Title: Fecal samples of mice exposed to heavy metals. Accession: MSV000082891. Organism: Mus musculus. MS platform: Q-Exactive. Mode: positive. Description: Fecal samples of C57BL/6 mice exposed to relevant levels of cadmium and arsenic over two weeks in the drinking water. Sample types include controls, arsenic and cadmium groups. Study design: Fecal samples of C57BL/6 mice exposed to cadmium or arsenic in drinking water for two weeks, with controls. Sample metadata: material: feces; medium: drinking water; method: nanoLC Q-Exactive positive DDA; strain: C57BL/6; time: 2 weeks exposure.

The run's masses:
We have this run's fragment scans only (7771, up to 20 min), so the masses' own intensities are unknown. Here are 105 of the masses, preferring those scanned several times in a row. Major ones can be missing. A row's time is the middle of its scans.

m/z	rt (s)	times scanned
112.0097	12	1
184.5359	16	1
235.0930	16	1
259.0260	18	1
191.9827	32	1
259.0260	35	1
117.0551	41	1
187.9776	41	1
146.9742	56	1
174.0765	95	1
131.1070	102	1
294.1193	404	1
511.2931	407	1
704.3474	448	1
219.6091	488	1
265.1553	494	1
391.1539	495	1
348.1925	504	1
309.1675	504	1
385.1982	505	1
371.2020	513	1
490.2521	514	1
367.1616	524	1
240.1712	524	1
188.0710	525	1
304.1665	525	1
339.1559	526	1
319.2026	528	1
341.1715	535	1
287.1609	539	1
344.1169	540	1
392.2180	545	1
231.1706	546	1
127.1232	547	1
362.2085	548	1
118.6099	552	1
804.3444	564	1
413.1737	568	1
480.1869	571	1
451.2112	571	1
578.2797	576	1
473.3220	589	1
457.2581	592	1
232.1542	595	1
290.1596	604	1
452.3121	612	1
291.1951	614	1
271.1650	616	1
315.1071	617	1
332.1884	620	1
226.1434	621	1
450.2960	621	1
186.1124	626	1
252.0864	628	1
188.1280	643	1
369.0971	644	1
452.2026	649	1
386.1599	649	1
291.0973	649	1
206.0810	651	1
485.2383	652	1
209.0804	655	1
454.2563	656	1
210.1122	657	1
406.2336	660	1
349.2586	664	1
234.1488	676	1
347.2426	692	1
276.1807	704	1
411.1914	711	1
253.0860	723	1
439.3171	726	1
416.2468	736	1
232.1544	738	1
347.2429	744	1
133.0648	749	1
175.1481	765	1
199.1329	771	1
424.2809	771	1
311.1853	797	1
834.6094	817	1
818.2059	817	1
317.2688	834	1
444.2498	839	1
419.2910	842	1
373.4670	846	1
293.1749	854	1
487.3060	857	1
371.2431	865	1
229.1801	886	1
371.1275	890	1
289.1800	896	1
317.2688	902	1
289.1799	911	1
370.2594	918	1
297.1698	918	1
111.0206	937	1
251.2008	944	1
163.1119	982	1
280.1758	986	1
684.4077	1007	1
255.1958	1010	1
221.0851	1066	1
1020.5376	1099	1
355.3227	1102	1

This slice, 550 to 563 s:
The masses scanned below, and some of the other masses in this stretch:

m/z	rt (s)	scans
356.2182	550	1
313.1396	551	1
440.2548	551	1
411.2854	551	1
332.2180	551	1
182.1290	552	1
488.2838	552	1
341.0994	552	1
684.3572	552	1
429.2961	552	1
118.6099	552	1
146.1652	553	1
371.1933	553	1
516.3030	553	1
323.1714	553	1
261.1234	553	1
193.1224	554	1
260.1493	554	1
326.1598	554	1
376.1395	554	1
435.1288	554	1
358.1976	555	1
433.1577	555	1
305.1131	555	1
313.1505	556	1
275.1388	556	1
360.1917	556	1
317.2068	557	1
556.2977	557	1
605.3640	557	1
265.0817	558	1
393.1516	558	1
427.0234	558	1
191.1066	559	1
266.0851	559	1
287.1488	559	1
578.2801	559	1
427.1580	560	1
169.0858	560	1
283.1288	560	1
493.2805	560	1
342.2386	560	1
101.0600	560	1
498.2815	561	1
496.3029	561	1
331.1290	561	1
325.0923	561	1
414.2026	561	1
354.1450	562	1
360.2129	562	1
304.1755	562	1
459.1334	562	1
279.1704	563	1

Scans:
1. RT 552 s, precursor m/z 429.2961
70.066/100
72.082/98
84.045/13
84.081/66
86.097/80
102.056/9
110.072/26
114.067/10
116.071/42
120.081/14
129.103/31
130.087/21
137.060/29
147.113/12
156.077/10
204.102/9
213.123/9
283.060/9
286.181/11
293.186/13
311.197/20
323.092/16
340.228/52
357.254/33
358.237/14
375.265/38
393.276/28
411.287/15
Likely formula C22H40N2O6 ([M+H]+, ion C22H41N2O6+).
Peaks:
  m/z 70.066 C4H8N+
  m/z 72.082 C4H10N+
  m/z 84.045 C4H6NO+
  m/z 84.081 C5H10N+
  m/z 86.097 C5H12N+
  m/z 102.056 C4H8NO2+
  m/z 116.071 C5H10NO2+
  m/z 120.081 C8H10N+
  m/z 129.103 C6H13N2O+
  m/z 130.087 C6H12NO2+
  m/z 137.060 C8H9O2+
  m/z 147.113 C6H15N2O2+
  m/z 204.102 C12H14NO2+
  m/z 213.123 C10H17N2O3+
  m/z 311.197 C16H27N2O4+
  m/z 340.228 C22H30NO2+
  m/z 357.254 C22H33N2O2+
  m/z 375.265 C22H35N2O3+ loss of 3 H2O
  m/z 393.276 C22H37N2O4+ loss of 2 H2O
  m/z 411.287 C22H39N2O5+ loss of H2O

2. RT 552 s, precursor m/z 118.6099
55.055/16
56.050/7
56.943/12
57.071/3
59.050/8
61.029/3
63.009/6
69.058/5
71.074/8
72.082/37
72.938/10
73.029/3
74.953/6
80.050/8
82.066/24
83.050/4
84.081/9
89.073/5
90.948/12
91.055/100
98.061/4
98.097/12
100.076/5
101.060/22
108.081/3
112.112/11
No confident match or formula.

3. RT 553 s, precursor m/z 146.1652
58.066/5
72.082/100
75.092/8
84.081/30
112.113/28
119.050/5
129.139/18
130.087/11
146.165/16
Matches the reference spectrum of spermidine. Formula C7H19N3, ion [M+H]+, structure C(CCCN)NCCCN.
Peaks:
  m/z 58.066 C3H8N+ loss of C4H12N2
  m/z 72.082 C4H10N+ from *CCCCN
  m/z 75.092 C3H11N2+ loss of C4H9N
  m/z 129.139 C7H17N2+ loss of NH3
  m/z 146.165 C7H20N3+ precursor

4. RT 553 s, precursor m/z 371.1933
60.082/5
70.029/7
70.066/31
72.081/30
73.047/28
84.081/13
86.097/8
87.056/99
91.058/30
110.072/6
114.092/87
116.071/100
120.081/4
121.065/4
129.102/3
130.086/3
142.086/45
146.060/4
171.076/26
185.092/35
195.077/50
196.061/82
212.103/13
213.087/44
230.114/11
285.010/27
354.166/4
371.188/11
Likely formula C16H26N4O6 ([M+H]+, ion C16H27N4O6+).
Peaks:
  m/z 60.082 C3H10N+
  m/z 70.029 C3H4NO+
  m/z 70.066 C4H8N+
  m/z 72.081 C4H10N+
  m/z 84.081 C5H10N+
  m/z 86.097 C5H12N+
  m/z 87.056 C3H7N2O+
  m/z 110.072 C5H8N3+
  m/z 114.092 C6H12NO+
  m/z 116.071 C5H10NO2+
  m/z 142.086 C7H12NO2+
  m/z 171.076 C7H11N2O3+
  m/z 185.092 C8H13N2O3+
  m/z 195.077 C9H11N2O3+
  m/z 196.061 C9H10NO4+
  m/z 212.103 C9H14N3O3+
  m/z 213.087 C9H13N2O4+
  m/z 230.114 C9H16N3O4+
Ranked candidates for C16H26N4O6 [M+H]+:
  CC(=O)NC(C(=O)NC(CC(N)=O)C(=O)N1CCCC1C(=O)O)C(C)C (in silico): 10%
  something else: 90%

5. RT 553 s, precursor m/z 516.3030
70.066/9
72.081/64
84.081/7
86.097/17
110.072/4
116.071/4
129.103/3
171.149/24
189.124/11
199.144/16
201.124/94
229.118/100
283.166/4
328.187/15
Likely formula C23H41N5O8 ([M+H]+, ion C23H42N5O8+). Class: Carboxylic acids and derivatives.
Peaks:
  m/z 70.066 C4H8N+
  m/z 72.081 C4H10N+
  m/z 84.081 C5H10N+
  m/z 86.097 C5H12N+
  m/z 110.072 C5H8N3+
  m/z 116.071 C5H10NO2+
  m/z 171.149 C9H19N2O+
  m/z 189.124 C8H17N2O3+
  m/z 199.144 C10H19N2O2+
  m/z 201.124 C9H17N2O3+
  m/z 229.118 C10H17N2O4+
  m/z 328.187 C15H26N3O5+

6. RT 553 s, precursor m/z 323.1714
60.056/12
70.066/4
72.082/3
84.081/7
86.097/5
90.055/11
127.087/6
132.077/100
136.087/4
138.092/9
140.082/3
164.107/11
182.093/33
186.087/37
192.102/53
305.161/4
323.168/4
Tentative formulas, best first: C15H23N4O4+ 0.82. The first would be C15H22N4O4 as [M+H]+. Assuming C15H23N4O4+: peaks explained: 192.102 C11H14NO2+, 186.087 C7H12N3O3+, 182.093 C8H12N3O2+, 164.107 C10H14NO+, 138.092 C8H12NO+, 136.087 C7H10N3+, 132.077 C4H10N3O2+, 127.087 C6H11N2O+, 90.055 C3H8NO2+, 86.097 C5H12N+, 84.081 C5H10N+, 70.066 C4H8N+.

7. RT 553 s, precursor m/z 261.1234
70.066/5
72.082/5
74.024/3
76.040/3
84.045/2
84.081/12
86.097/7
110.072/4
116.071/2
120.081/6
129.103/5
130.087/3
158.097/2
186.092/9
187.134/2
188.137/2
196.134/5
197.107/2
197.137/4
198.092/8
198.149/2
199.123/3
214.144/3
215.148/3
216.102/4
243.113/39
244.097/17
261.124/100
Likely formula C14H16N2O3 ([M+H]+, ion C14H17N2O3+).
Peaks:
  m/z 70.066 C4H8N+
  m/z 72.082 C4H10N+
  m/z 74.024 C2H4NO2+
  m/z 76.040 C2H6NO2+
  m/z 84.045 C4H6NO+
  m/z 84.081 C5H10N+
  m/z 86.097 C5H12N+
  m/z 116.071 C5H10NO2+
  m/z 120.081 C8H10N+
  m/z 129.103 C6H13N2O+
  m/z 130.087 C6H12NO2+
  m/z 158.097 C11H12N+
  m/z 186.092 C12H12NO+ loss of C2H5NO2
  m/z 197.107 C13H13N2+ loss of CH2O2 + H2O
  m/z 198.092 C13H12NO+ loss of CH5NO2
  m/z 199.123 C13H15N2+ loss of CH2O3
  m/z 216.102 C13H14NO2+ loss of CH3NO
  m/z 243.113 C14H15N2O2+ loss of H2O
  m/z 244.097 C14H14NO3+ loss of NH3
  m/z 261.124 C14H17N2O3+ precursor

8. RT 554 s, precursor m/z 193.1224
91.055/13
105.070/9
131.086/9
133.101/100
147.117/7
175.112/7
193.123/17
Composition C12H17O2+; not identified further.
Peaks:
  m/z 91.055 C7H7+
  m/z 105.070 C8H9+ loss of C4H8O2
  m/z 131.086 C10H11+ loss of C2H6O2
  m/z 133.101 C10H13+ loss of C2H4O2
  m/z 147.117 C11H15+ loss of CH2O2
  m/z 175.112 C12H15O+ loss of H2O
  m/z 193.123 C12H17O2+ precursor
Ranked candidates for C12H16O2 [M+H]+:
  CC(=O)OC1CC2CC1C1CC=CC21: 21%
  C=C(C)C1C=CC2(C)OC(=O)CC2C1: 6%
  something else: 73%

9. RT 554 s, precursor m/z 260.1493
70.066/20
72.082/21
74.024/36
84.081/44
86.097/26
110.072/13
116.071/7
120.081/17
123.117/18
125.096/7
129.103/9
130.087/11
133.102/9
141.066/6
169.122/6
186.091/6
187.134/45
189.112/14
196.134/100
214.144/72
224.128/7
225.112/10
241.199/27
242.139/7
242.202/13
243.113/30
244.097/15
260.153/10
Likely formula C12H21NO5 ([M+H]+, ion C12H22NO5+).
Peaks:
  m/z 70.066 C4H8N+
  m/z 72.082 C4H10N+
  m/z 74.024 C2H4NO2+
  m/z 84.081 C5H10N+
  m/z 86.097 C5H12N+
  m/z 116.071 C5H10NO2+
  m/z 120.081 C8H10N+
  m/z 123.117 C9H15+
  m/z 125.096 C8H13O+
  m/z 130.087 C6H12NO2+
  m/z 133.102 C10H13+
  m/z 169.122 C10H17O2+ loss of C2H5NO3
  m/z 187.134 C10H19O3+ loss of C2H3NO2
  m/z 189.112 C9H17O4+ loss of C3H5NO
  m/z 196.134 C11H18NO2+ loss of CH2O2 + H2O
  m/z 214.144 C11H20NO3+ loss of CH2O2
  m/z 224.128 C12H18NO3+ loss of 2 H2O
  m/z 225.112 C12H17O4+ loss of H2O + NH3
  m/z 242.139 C12H20NO4+ loss of H2O
  m/z 260.153 C12H22NO5+ precursor

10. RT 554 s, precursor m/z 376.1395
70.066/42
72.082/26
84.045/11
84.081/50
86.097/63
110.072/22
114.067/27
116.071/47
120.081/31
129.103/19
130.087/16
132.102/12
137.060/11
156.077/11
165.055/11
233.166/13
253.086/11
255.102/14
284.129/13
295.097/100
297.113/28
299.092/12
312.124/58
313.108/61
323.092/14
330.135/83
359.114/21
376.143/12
Composition C19H22NO7+; not identified further.
Peaks:
  m/z 70.066 C4H8N+
  m/z 72.082 C4H10N+
  m/z 84.045 C4H6NO+
  m/z 84.081 C5H10N+
  m/z 86.097 C5H12N+
  m/z 116.071 C5H10NO2+
  m/z 120.081 C8H10N+
  m/z 130.087 C6H12NO2+
  m/z 132.102 C6H14NO2+
  m/z 137.060 C8H9O2+
  m/z 165.055 C9H9O3+
  m/z 253.086 C16H13O3+
  m/z 255.102 C16H15O3+
  m/z 284.129 C17H18NO3+ loss of C2H4O4
  m/z 295.097 C18H15O4+
  m/z 297.113 C18H17O4+ loss of CH5NO3
  m/z 299.092 C17H15O5+ loss of C2H7NO2
  m/z 312.124 C18H18NO4+ loss of CH2O2 + H2O
  m/z 313.108 C18H17O5+ loss of CH5NO2
  m/z 323.092 C19H15O5+ loss of 2 H2O + NH3
  m/z 330.135 C18H20NO5+ loss of CH2O2
  m/z 359.114 C19H19O7+ loss of NH3
  m/z 376.143 C19H22NO7+ precursor

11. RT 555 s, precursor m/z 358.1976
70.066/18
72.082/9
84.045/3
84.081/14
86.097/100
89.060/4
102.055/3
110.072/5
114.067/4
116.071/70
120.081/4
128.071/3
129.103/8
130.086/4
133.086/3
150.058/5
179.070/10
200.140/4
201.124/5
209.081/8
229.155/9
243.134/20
Likely formula C16H27N3O6 ([M+H]+, ion C16H28N3O6+).
Peaks:
  m/z 70.066 C4H8N+
  m/z 72.082 C4H10N+
  m/z 84.081 C5H10N+
  m/z 86.097 C5H12N+
  m/z 110.072 C5H8N3+
  m/z 114.067 C4H8N3O+
  m/z 116.071 C5H10NO2+
  m/z 129.103 C6H13N2O+
  m/z 179.070 C10H11O3+
  m/z 201.124 C9H17N2O3+
  m/z 209.081 C11H13O4+
  m/z 229.155 C11H21N2O3+
  m/z 243.134 C11H19N2O4+
Ranked candidates for C16H27N3O6 [M+H]+:
  CCC(C)C(NC(=O)C(CO)NC(C)=O)C(=O)N1CCCC1C(=O)O (in silico): 12%
  something else: 88%

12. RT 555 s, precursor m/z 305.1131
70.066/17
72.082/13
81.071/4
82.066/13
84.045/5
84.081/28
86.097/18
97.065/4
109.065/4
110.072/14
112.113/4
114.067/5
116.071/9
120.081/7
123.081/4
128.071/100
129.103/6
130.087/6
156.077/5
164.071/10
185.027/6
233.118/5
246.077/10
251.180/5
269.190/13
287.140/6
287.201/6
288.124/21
Low-mass fragments fit 156.077 C6H10N3O2+, 120.081 C8H10N+, 116.071 C5H10NO2+, 86.097 C5H12N+, 84.081 C5H10N+, 82.066 C5H8N+, 72.082 C4H10N+, 70.066 C4H8N+. Commonly read as 86.097 (leucine or isoleucine immonium), 84.081 (lysine or pipecolate immonium), 70.066 (proline immonium), though other structures fit. Tentative formulas, best first: C15H17N2O5+ 0.38.

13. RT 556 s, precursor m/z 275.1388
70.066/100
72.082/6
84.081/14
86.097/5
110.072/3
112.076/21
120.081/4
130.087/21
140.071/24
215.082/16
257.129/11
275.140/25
Likely formula C15H18N2O3 ([M+H]+, ion C15H19N2O3+).
Peaks:
  m/z 70.066 C4H8N+
  m/z 72.082 C4H10N+
  m/z 84.081 C5H10N+
  m/z 86.097 C5H12N+
  m/z 112.076 C6H10NO+
  m/z 130.087 C6H12NO2+
  m/z 140.071 C7H10NO2+
  m/z 215.082 C12H11N2O2+ loss of C3H8O
  m/z 257.129 C15H17N2O2+ loss of H2O
  m/z 275.140 C15H19N2O3+ precursor

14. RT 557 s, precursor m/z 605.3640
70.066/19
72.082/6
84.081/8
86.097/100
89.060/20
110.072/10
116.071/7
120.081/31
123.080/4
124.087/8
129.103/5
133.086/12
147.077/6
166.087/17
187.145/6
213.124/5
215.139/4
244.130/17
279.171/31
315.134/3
Low-mass fragments fit 147.077 C5H11N2O3+, 124.087 C6H10N3+, 120.081 C8H10N+, 116.071 C5H10NO2+, 89.060 C4H9O2+, 86.097 C5H12N+, 84.081 C5H10N+, 72.082 C4H10N+, 70.066 C4H8N+. Commonly read as 120.081 (phenylalanine immonium), 89.060 (polyethylene glycol unit), 86.097 (leucine or isoleucine immonium), though other structures fit.

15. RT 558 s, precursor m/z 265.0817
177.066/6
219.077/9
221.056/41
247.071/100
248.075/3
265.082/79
Likely formula C12H12N2O5 ([M+H]+, ion C12H13N2O5+). This scan alone may not settle the call.
Peaks:
  m/z 177.066 C9H9N2O2+ loss of C3H4O3
  m/z 219.077 C11H11N2O3+ loss of CH2O2
  m/z 221.056 C10H9N2O4+ loss of C2H4O
  m/z 247.071 C12H11N2O4+ loss of H2O
  m/z 265.082 C12H13N2O5+ precursor
Ranked candidates for C12H12N2O5 [M+H]+:
  temodox, Cc1c(C(=O)OCCO)[n+]([O-])c2ccccc2[n+]1[O-]: 31%
  something else: 69%

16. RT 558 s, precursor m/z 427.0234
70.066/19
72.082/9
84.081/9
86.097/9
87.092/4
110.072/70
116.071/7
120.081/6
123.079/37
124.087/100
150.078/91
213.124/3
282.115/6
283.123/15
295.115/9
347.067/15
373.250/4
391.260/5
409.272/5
Neutral losses: SO3 to 347.067. Low-mass fragments fit 124.087 C6H10N3+, 120.081 C8H10N+, 116.071 C5H10NO2+, 86.097 C5H12N+, 84.081 C5H10N+, 72.082 C4H10N+, 70.066 C4H8N+. Commonly read as 70.066 (proline immonium), though other structures fit. Tentative formulas, best first: C11H17N4O8P2S+ 0.09.

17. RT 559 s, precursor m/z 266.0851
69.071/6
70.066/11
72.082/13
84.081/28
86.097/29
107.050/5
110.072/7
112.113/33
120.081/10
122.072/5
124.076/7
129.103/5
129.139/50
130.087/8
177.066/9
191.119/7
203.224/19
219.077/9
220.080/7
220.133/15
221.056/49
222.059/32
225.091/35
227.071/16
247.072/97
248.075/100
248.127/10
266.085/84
Neutral losses: H2O to 248.075. Low-mass fragments fit 120.081 C8H10N+, 112.113 C7H14N+, 86.097 C5H12N+, 84.081 C5H10N+, 72.082 C4H10N+, 70.066 C4H8N+, 69.071 C5H9+. Commonly read as 86.097 (leucine or isoleucine immonium), 84.081 (lysine or pipecolate immonium), though other structures fit.

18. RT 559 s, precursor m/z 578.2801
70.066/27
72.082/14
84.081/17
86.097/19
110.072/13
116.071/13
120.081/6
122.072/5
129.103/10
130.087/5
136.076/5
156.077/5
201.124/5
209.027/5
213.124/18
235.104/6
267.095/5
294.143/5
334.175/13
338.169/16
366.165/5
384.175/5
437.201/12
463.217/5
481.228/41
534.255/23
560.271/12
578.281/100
Likely formula C25H41N5O9 ([M+Na]+, ion C25H41N5NaO9+).
Peaks:
  m/z 70.066 C4H8N+
  m/z 72.082 C4H10N+
  m/z 84.081 C5H10N+
  m/z 86.097 C5H12N+
  m/z 110.072 C5H8N3+
  m/z 116.071 C5H10NO2+
  m/z 120.081 C8H10N+
  m/z 122.072 C6H8N3+
  m/z 129.103 C6H13N2O+
  m/z 130.087 C6H12NO2+
  m/z 136.076 C8H10NO+
  m/z 156.077 C6H10N3O2+
  m/z 201.124 C9H17N2O3+
  m/z 209.027 C4H10NaO8+
  m/z 213.124 C10H17N2O3+
  m/z 235.104 C7H15N4O5+
  m/z 437.201 C18H30N4NaO7+
  m/z 463.217 C20H32N4NaO7+
  m/z 481.228 C20H34N4NaO8+ loss of C5H7NO
  m/z 534.255 C23H37N5NaO8+ loss of C2H4O
  m/z 560.271 C25H39N5NaO8+ loss of H2O
  m/z 578.281 C25H41N5NaO9+ precursor

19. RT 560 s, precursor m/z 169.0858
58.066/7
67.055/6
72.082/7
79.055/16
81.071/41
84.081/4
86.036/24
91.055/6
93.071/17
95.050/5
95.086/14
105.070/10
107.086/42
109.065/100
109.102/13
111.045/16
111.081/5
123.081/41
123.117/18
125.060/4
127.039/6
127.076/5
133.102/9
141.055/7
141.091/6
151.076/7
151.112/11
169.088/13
Composition C9H13O3+; not identified further. Possibly formed in the source.
Peaks:
  m/z 67.055 C5H7+
  m/z 79.055 C6H7+ loss of C3H6O3
  m/z 81.071 C6H9+ loss of C3H4O3
  m/z 91.055 C7H7+ loss of C2H6O3
  m/z 93.071 C7H9+ loss of C2H4O3
  m/z 95.050 C6H7O+ loss of C3H6O2
  m/z 95.086 C7H11+ loss of C2H2O3
  m/z 105.070 C8H9+ loss of CH2O2 + H2O
  m/z 107.086 C8H11+ loss of CH2O3
  m/z 109.065 C7H9O+ loss of C2H4O2
  m/z 111.045 C6H7O2+ loss of C3H6O
  m/z 111.081 C7H11O+ loss of C2H2O2
  m/z 123.081 C8H11O+ loss of CH2O2
  m/z 125.060 C7H9O2+ loss of C2H4O
  m/z 127.039 C6H7O3+ loss of C3H6
  m/z 127.076 C7H11O2+ loss of C2H2O
  m/z 141.055 C7H9O3+ loss of C2H4
  m/z 141.091 C8H13O2+ loss of CO
  m/z 151.076 C9H11O2+ loss of H2O
  m/z 169.088 C9H13O3+ precursor

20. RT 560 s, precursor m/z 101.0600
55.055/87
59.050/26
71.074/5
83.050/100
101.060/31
Likely formula C5H8O2 ([M+H]+, ion C5H9O2+).
Peaks:
  m/z 55.055 C4H7+ loss of CH2O2
  m/z 59.050 C3H7O+ loss of C2H2O
  m/z 83.050 C5H7O+ loss of H2O
  m/z 101.060 C5H9O2+ precursor
Ranked candidates for C5H8O2 [M+H]+:
  5-valerolactone, O=C1CCCCO1: 47%
  pent-2-enoic acid, CCC=CC(=O)O: 9%
  4-ethyloxetan-2-one, CCC1CC(=O)O1: 5%
  something else: 39%

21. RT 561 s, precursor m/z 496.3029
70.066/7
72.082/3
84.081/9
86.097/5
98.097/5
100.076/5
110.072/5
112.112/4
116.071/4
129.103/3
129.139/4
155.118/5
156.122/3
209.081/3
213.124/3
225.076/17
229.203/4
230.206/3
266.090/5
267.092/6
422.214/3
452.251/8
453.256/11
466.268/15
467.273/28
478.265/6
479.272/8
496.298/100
Low-mass fragments fit 129.139 C7H17N2+, 116.071 C5H10NO2+, 112.112 C7H14N+, 100.076 C5H10NO+, 98.097 C6H12N+, 86.097 C5H12N+, 84.081 C5H10N+, 72.082 C4H10N+, 70.066 C4H8N+. Commonly read as 86.097 (leucine or isoleucine immonium), 84.081 (lysine or pipecolate immonium), 70.066 (proline immonium), though other structures fit.

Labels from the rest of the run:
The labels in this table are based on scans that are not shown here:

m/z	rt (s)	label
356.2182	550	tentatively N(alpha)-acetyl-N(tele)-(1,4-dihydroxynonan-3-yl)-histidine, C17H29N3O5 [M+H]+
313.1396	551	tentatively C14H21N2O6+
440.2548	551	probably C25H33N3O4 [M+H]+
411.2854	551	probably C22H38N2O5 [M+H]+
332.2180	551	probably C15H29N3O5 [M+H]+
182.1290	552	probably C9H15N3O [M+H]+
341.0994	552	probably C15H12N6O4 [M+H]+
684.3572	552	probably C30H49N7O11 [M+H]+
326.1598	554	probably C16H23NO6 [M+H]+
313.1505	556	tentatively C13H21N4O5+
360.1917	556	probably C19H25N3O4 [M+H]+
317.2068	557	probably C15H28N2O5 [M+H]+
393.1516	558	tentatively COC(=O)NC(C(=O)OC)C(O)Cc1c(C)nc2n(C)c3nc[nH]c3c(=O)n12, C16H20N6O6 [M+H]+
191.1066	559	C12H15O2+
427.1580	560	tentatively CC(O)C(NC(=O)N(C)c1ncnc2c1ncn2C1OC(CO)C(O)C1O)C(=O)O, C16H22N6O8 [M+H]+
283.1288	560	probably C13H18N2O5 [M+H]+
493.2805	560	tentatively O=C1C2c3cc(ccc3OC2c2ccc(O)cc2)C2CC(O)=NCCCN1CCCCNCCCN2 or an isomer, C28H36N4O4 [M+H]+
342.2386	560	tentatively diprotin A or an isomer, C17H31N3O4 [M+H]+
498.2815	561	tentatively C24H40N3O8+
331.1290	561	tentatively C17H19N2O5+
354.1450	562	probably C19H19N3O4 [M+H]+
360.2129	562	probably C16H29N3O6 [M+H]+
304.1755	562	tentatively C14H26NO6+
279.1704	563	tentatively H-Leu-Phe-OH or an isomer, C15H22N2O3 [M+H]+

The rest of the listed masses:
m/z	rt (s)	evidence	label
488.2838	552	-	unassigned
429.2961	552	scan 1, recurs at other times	probably C22H40N2O6 [M+H]+ (perhaps background, or a peak's tail)
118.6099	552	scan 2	unassigned
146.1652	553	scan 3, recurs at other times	putatively spermidine, C7H19N3 [M+H]+ (perhaps background, or a peak's tail)
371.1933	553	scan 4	probably C16H26N4O6 [M+H]+
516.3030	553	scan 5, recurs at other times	probably C23H41N5O8 [M+H]+ (perhaps background, or a peak's tail)
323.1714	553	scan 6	unassigned
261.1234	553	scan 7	probably C14H16N2O3 [M+H]+
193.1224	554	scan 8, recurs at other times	C12H17O2+ (perhaps background, or a peak's tail)
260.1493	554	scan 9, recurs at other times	probably C12H21NO5 [M+H]+ (perhaps background, or a peak's tail)
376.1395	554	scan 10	C19H22NO7+
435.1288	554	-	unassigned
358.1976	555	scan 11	probably C16H27N3O6 [M+H]+
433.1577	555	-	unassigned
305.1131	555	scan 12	unassigned
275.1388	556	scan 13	probably C15H18N2O3 [M+H]+
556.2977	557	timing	probably [M+H]+ of the molecule that gives 578.2801 (C25H41N5O9)
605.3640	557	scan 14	unassigned
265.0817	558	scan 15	probably C12H12N2O5 [M+H]+
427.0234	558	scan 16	unassigned
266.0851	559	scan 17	unassigned
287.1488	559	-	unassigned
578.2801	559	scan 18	probably C25H41N5O9 [M+Na]+
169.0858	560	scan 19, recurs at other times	C9H13O3+ (perhaps background, or a peak's tail)
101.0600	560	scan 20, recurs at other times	probably C5H8O2 [M+H]+ (perhaps background, or a peak's tail)
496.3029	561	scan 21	unassigned
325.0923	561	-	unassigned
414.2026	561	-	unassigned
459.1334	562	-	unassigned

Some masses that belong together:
- At 559 s, 2 masses probably come from one molecule, C25H41N5O9: 578.2801 [M+Na]+ and 556.2977 [M+H]+.